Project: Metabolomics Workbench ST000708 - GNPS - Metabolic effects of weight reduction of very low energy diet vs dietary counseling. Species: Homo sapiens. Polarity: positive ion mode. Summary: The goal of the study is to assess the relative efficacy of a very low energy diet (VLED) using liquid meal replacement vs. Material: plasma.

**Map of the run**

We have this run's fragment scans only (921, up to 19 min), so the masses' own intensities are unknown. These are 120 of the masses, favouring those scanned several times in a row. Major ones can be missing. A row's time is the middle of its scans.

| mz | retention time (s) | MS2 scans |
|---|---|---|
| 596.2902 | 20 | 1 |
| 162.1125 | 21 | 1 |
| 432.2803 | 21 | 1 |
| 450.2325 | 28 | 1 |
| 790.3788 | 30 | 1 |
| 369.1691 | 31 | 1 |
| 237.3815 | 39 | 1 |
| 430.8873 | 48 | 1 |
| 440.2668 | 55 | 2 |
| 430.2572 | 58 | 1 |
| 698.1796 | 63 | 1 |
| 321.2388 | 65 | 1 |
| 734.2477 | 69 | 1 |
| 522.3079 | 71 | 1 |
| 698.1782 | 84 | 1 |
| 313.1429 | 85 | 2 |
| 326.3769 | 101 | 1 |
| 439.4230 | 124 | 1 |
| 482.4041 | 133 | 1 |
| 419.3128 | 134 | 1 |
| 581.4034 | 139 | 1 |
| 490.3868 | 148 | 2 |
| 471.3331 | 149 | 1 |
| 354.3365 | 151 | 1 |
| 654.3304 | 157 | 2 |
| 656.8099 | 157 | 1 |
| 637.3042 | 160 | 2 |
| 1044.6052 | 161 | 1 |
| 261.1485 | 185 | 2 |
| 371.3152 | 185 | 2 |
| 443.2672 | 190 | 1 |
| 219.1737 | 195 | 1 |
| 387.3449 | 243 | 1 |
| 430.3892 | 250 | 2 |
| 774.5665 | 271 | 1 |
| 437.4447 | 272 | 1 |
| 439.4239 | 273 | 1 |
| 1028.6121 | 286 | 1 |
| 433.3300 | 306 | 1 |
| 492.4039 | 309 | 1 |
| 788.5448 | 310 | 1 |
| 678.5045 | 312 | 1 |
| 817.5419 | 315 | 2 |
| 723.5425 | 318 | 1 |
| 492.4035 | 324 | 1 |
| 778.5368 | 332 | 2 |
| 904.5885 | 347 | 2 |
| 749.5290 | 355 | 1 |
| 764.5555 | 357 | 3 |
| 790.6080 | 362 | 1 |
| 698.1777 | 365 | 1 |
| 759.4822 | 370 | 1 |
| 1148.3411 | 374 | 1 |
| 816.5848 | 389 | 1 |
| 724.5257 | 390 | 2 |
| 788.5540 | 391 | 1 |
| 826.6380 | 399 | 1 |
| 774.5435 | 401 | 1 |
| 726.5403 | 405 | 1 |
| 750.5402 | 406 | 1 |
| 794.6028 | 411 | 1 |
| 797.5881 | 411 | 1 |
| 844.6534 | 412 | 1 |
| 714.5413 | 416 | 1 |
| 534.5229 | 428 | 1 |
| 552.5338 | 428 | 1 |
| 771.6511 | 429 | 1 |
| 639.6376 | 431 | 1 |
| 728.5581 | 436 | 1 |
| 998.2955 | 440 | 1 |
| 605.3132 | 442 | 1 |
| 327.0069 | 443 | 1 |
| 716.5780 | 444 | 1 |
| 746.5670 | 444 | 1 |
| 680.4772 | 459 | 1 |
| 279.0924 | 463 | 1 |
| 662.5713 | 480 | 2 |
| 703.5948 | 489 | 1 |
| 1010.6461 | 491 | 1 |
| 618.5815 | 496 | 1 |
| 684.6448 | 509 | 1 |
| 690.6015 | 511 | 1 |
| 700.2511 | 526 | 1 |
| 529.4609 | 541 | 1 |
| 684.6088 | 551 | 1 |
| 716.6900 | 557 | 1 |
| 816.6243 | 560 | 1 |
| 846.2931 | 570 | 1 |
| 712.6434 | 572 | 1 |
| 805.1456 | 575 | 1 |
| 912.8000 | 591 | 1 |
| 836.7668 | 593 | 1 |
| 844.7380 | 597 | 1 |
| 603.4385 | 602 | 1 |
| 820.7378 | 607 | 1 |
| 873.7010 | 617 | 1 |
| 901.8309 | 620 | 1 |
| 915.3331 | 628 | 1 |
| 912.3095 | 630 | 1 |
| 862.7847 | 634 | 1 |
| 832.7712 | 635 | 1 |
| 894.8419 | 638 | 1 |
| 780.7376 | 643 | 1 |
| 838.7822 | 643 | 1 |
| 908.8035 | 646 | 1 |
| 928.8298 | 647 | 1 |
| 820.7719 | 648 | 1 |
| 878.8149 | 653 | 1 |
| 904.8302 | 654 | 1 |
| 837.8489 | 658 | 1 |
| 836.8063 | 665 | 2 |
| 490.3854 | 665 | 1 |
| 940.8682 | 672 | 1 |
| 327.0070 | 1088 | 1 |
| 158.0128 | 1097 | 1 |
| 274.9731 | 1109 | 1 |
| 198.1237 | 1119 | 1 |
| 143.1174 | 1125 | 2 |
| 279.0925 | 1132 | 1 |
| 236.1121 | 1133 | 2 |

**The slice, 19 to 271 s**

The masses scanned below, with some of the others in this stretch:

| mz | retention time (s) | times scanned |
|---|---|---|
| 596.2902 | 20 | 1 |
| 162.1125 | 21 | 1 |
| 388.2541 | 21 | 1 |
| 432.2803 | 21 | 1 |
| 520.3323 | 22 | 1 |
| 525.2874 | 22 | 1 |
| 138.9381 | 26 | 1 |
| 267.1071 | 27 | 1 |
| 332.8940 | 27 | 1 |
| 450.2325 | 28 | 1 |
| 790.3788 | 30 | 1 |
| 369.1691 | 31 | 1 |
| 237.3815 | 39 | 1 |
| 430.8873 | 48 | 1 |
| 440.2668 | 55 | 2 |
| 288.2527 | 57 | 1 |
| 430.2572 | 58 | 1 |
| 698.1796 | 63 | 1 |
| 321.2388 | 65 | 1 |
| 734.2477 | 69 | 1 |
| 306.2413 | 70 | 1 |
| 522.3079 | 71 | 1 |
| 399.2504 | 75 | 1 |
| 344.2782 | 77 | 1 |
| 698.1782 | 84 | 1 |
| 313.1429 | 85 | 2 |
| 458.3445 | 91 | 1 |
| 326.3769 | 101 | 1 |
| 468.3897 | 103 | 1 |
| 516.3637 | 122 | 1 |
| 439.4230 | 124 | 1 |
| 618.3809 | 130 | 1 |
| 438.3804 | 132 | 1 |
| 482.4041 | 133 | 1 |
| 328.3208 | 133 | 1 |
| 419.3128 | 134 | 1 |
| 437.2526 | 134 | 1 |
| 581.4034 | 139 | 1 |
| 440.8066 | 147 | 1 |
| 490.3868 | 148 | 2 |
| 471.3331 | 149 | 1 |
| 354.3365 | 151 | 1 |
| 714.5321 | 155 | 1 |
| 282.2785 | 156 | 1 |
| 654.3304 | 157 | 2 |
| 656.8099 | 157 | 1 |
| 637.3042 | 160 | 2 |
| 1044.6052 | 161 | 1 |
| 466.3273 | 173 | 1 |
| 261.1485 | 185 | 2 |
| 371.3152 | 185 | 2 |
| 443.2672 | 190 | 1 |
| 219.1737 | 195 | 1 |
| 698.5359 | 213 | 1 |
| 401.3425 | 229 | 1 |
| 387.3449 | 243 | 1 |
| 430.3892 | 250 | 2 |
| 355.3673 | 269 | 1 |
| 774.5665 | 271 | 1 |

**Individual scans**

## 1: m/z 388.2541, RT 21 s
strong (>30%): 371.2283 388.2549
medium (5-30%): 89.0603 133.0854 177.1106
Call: Octaethylene glycol, OCCOCCOCCOCCOCCOCCOCCOCCO; C16H34O9, [M+NH4]+. No standard was run. Estimated probability 0.90. Likely class: Organooxygen compounds.
Fragment ions:
89.0603 C4H9O2+ (*CCOCCO)
133.0854 C6H13O3+ (*CCOCCOCCO)
371.2283 C16H35O9+ (NH3 lost)
388.2549 C16H38NO9+ (precursor)
Chance of each structure for C16H34O9 [M+NH4]+:
Octaethylene glycol, OCCOCCOCCOCCOCCOCCOCCOCCO (0.90)
other (0.10)

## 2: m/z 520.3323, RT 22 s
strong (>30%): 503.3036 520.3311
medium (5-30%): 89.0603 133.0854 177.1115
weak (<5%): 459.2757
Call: [M+NH4]+ of C22H46O12, probably undecaethylene glycol, OCCOCCOCCOCCOCCOCCOCCOCCOCCOCCOCCO. Estimated probability 0.84. Likely class: Organooxygen compounds.
Fragment ions:
89.0603 C4H9O2+ (*CCOCCO)
133.0854 C6H13O3+ (*CCOCCOCCO)
177.1115 C8H17O4+ (*CCOCCOCCOCCO)
503.3036 C22H47O12+ (NH3 lost)
520.3311 C22H50NO12+ (precursor)
Chance of each structure for C22H46O12 [M+NH4]+:
undecaethylene glycol, OCCOCCOCCOCCOCCOCCOCCOCCOCCOCCOCCO (0.84)
other (0.16)

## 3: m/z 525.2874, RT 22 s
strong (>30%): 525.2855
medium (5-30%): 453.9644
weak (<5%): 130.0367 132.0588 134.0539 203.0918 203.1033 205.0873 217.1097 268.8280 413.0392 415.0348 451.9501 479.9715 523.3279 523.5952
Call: Elutes with scan 2, and the two masses fit one molecule, C22H46O12, as [M+NH4]+ there and [M+Na]+ here. So this ion is probably C22H46NaO12+.

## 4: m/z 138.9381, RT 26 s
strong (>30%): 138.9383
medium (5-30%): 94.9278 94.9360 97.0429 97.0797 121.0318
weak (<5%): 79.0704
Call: Best ion formula, uncertain: C4HClNaS+.

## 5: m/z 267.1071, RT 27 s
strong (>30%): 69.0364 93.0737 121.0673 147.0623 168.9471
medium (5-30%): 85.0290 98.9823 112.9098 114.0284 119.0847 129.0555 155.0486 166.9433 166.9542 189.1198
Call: Small ions: 85.0290 C4H5O2+. No formula scored well. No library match.

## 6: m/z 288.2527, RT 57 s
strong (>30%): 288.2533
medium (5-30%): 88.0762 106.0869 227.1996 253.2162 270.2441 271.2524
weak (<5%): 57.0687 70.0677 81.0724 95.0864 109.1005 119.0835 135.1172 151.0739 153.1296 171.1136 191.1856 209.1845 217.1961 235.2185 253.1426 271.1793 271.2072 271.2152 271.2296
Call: Composition C16H34NO3+; not identified further. Estimated probability 1.00. Likely class: Fatty Acyls.
Fragment ions:
88.0762 C4H10NO+
95.0864 C7H11+
106.0869 C4H12NO2+
109.1005 C8H13+
135.1172 C10H15+
217.1961 C16H25+
227.1996 C14H27O2+ (C2H7NO lost)
253.2162 C16H29O2+ (H2O + NH3 lost)
270.2441 C16H32NO2+ (H2O lost)
288.2533 C16H34NO3+ (precursor)

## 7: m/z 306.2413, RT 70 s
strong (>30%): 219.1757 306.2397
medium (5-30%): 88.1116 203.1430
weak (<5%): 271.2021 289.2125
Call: Small ions: 88.1116 C5H14N+. No formula scored well. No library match.

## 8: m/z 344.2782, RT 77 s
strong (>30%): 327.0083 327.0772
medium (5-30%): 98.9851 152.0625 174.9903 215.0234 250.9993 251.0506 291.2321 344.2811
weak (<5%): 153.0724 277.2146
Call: Composition C19H38NO4+; not identified further. Much of the strong signal is not assigned to this ion.

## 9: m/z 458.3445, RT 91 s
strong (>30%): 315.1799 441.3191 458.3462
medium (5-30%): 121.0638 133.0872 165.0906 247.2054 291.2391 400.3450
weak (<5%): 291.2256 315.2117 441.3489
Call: C25H48NO6+; most likely C25H44O6 as [M+NH4]+. No structure assigned. Estimated probability 0.97. Likely class: Benzene and substituted derivatives.
Fragment ions:
121.0638 C8H9O+
165.0906 C10H13O2+
247.2054 C17H27O+
315.1799 C16H27O6+
441.3191 C25H45O6+ (NH3 lost)
458.3462 C25H48NO6+ (precursor)
Chance of each structure for C25H44O6 [M+NH4]+:
CCCCCCC(C)(C)c1ccc(OCCOCCOCCOCCOCCO)cc1 (0.50)
CCCCCCCCCc1ccc(OCCOCCOCCOCCOCCO)cc1 (0.06)
CCC(C)CCC(CC)c1ccc(OCCOCCOCCOCCOCCO)cc1 (0.04)
CCCCCC(C)(CC)c1ccc(OCCOCCOCCOCCOCCO)cc1 (0.04)
other (0.36)

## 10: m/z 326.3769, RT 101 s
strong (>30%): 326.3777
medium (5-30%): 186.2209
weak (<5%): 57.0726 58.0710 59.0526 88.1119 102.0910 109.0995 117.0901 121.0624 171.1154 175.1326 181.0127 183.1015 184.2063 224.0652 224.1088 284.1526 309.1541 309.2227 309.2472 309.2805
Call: Best ion formula, uncertain: C22H48N+.

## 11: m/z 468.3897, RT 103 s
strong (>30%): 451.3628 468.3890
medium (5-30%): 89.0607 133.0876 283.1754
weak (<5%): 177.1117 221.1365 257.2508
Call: C24H54NO7+; most likely C24H50O7 as [M+NH4]+. No structure assigned. Estimated probability 0.96. Likely class: Organooxygen compounds.
Fragment ions:
283.1754 C12H27O7+
451.3628 C24H51O7+ (NH3 lost)
468.3890 C24H54NO7+ (precursor)
Chance of each structure for C24H50O7 [M+NH4]+:
Hexaethylene glycol monododecyl ether, CCCCCCCCCCCCOCCOCCOCCOCCOCCOCCO (0.45)
CCCCCCCCCCC(C)OCCOCCOCCOCCOCCOCCO (in silico) (0.04)
CCCCCCCC(CCCC)OCCOCCOCCOCCOCCOCCO (0.03)
other (0.48)

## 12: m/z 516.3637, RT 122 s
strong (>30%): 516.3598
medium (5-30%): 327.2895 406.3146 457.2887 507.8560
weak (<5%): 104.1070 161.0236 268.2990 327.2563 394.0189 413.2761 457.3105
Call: Precursor loses C3H9N to 457.2887. Small ions: 104.1070 C5H14NO+. Formula candidates: C26H50N3O7+ 0.21. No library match.

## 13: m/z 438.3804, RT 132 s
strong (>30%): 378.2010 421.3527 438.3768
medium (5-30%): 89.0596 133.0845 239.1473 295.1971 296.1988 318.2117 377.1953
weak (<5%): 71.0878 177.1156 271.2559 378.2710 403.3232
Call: C23H52NO6+; most likely C23H48O6 as [M+NH4]+. No structure assigned. Estimated probability 0.96. Likely class: Organooxygen compounds.
Fragment ions:
239.1473 C10H23O6+
421.3527 C23H49O6+ (NH3 lost)
438.3768 C23H52NO6+ (precursor)
Chance of each structure for C23H48O6 [M+NH4]+:
2-[2-[2-[2-(2-tridecoxyethoxy)ethoxy]ethoxy]ethoxy]ethanol, CCCCCCCCCCCCCOCCOCCOCCOCCOCCO (0.40)
other (0.60)

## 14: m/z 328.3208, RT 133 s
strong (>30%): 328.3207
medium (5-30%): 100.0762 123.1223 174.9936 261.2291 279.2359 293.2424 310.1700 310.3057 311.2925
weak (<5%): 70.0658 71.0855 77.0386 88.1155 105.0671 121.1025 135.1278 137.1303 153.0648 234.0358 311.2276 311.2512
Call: Composition C20H42NO2+; not identified further.

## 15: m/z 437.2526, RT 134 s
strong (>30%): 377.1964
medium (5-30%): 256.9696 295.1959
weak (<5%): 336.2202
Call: Best ion formula, uncertain: C25H33N4O3+. Estimated probability 0.62.
Fragment ions:
377.1964 C22H25N4O2+ (C3H8O lost)

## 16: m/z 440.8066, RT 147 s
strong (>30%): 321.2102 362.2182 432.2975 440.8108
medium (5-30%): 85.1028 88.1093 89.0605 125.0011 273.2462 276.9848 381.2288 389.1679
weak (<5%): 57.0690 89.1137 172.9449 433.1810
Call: Small ions: 89.0605 C4H9O2+, 57.0690 C4H9+. No formula scored well. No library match.

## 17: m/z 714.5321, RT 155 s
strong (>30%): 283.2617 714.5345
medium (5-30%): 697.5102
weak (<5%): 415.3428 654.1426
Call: [M+NH4]+ of C36H72O12; a weak lead is CCCCCCCCCCCCCCCC(=O)OCCOCCOCCOCCOCCOCCOCCOCCOCCOCCO or something close to it. Estimated probability 0.67. Likely class: Fatty Acyls.
Fragment ions:
283.2617 C18H35O2+
697.5102 C36H73O12+ (NH3 lost)
714.5345 C36H76NO12+ (precursor)

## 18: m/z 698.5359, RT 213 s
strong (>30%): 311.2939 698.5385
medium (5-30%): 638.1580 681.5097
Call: Precursor loses NH3 to 681.5097. Formula candidates: C43H72NO6+ 0.70. Top candidate: [M+NH4]+ of C43H68O6. Under C43H72NO6+: assigned product ions: 681.5097 C43H69O6+, 311.2939 C20H39O2+. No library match.

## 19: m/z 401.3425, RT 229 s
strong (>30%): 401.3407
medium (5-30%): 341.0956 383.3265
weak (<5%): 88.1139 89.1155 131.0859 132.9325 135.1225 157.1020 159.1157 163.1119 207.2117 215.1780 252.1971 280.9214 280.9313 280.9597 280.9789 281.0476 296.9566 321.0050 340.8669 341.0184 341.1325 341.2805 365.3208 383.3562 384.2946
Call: Precursor loses 2 H2O to 365.3208. Small ions: 163.1119 C11H15O+, 157.1020 C12H13+, 131.0859 C10H11+. No formula scored well. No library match.

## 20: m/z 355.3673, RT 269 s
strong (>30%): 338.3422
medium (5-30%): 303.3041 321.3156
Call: Best ion formula, uncertain: C22H47N2O+. Estimated probability 0.81.
Fragment ions:
338.3422 C22H44NO+ (NH3 lost)

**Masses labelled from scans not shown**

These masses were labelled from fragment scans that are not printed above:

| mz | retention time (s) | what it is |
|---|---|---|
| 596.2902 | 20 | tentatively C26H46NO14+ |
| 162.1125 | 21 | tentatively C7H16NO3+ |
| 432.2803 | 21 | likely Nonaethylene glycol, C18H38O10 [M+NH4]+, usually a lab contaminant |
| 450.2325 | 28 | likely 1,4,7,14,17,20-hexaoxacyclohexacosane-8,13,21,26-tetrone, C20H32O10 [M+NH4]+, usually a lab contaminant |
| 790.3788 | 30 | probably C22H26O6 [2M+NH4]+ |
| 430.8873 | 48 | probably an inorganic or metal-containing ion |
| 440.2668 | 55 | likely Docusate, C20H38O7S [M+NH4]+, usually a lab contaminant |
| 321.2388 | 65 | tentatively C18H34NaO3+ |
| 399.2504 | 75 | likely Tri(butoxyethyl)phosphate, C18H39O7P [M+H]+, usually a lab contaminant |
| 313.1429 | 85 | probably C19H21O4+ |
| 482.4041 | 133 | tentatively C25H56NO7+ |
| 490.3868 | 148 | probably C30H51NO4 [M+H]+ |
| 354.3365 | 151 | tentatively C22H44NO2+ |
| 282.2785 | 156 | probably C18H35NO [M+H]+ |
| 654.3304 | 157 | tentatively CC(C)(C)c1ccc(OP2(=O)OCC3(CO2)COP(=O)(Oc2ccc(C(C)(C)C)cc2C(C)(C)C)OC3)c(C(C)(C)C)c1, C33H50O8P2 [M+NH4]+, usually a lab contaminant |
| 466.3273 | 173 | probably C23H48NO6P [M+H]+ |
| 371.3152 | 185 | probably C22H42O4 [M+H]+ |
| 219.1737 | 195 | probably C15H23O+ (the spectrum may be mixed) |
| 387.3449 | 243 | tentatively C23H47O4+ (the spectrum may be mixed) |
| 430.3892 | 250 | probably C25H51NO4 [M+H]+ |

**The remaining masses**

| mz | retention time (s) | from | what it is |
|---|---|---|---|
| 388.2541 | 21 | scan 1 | Octaethylene glycol, C16H34O9 [M+NH4]+, usually a lab contaminant |
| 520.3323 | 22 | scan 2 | likely undecaethylene glycol, C22H46O12 [M+NH4]+, usually a lab contaminant |
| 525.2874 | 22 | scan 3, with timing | probably [M+Na]+ of the molecule that gives 520.3323 (likely undecaethylene glycol), usually a lab contaminant |
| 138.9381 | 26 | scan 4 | tentatively C4HClNaS+ |
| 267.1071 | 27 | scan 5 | not assigned |
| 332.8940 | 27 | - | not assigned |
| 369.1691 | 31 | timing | probably [M+H-H2O]+ of the molecule that gives 790.3788 (C22H26O6) |
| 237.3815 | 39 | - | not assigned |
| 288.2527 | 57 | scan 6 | C16H34NO3+ |
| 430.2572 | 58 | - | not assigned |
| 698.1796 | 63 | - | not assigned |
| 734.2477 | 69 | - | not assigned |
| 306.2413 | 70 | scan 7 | not assigned |
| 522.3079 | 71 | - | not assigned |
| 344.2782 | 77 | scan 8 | probably C19H38NO4+ (the spectrum may be mixed) |
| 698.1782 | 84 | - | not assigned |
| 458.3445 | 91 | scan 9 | probably C25H44O6 [M+NH4]+ |
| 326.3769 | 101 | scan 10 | tentatively C22H48N+ |
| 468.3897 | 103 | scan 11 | probably C24H50O7 [M+NH4]+ |
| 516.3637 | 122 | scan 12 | not assigned |
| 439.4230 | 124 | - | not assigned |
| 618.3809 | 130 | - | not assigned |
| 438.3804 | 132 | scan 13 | probably C23H48O6 [M+NH4]+ |
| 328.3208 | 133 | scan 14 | probably C20H42NO2+ |
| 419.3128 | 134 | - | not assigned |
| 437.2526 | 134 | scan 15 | tentatively C25H33N4O3+ |
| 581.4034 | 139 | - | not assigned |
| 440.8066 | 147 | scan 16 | not assigned |
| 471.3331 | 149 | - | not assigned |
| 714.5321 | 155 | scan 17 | tentatively CCCCCCCCCCCCCCCC(=O)OCCOCCOCCOCCOCCOCCOCCOCCOCCOCCO or an isomer, C36H72O12 [M+NH4]+, usually a lab contaminant |
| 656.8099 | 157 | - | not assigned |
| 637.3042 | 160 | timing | probably [M+H]+ of the molecule that gives 654.3304 (C33H50O8P2), usually a lab contaminant |
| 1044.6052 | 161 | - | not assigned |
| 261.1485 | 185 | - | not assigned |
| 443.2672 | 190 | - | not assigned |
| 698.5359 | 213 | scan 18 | not assigned |
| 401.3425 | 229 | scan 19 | not assigned |
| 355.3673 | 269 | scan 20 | tentatively C22H47N2O+ |
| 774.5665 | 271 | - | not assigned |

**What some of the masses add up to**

- At 22 s, 2 masses probably come from one molecule, likely undecaethylene glycol (C22H46O12), usually a lab contaminant: 520.3323 [M+NH4]+ and 525.2874 [M+Na]+.
- At 30 s, 2 masses probably come from one molecule, C22H26O6: 790.3788 [2M+NH4]+ and 369.1691 [M+H-H2O]+.
- At 157 s, 2 masses probably come from one molecule, tentatively CC(C)(C)c1ccc(OP2(=O)OCC3(CO2)COP(=O)(Oc2ccc(C(C)(C)C)cc2C(C)(C)C)OC3)c(C(C)(C)C)c1 (C33H50O8P2), usually a lab contaminant: 654.3304 [M+NH4]+ and 637.3042 [M+H]+.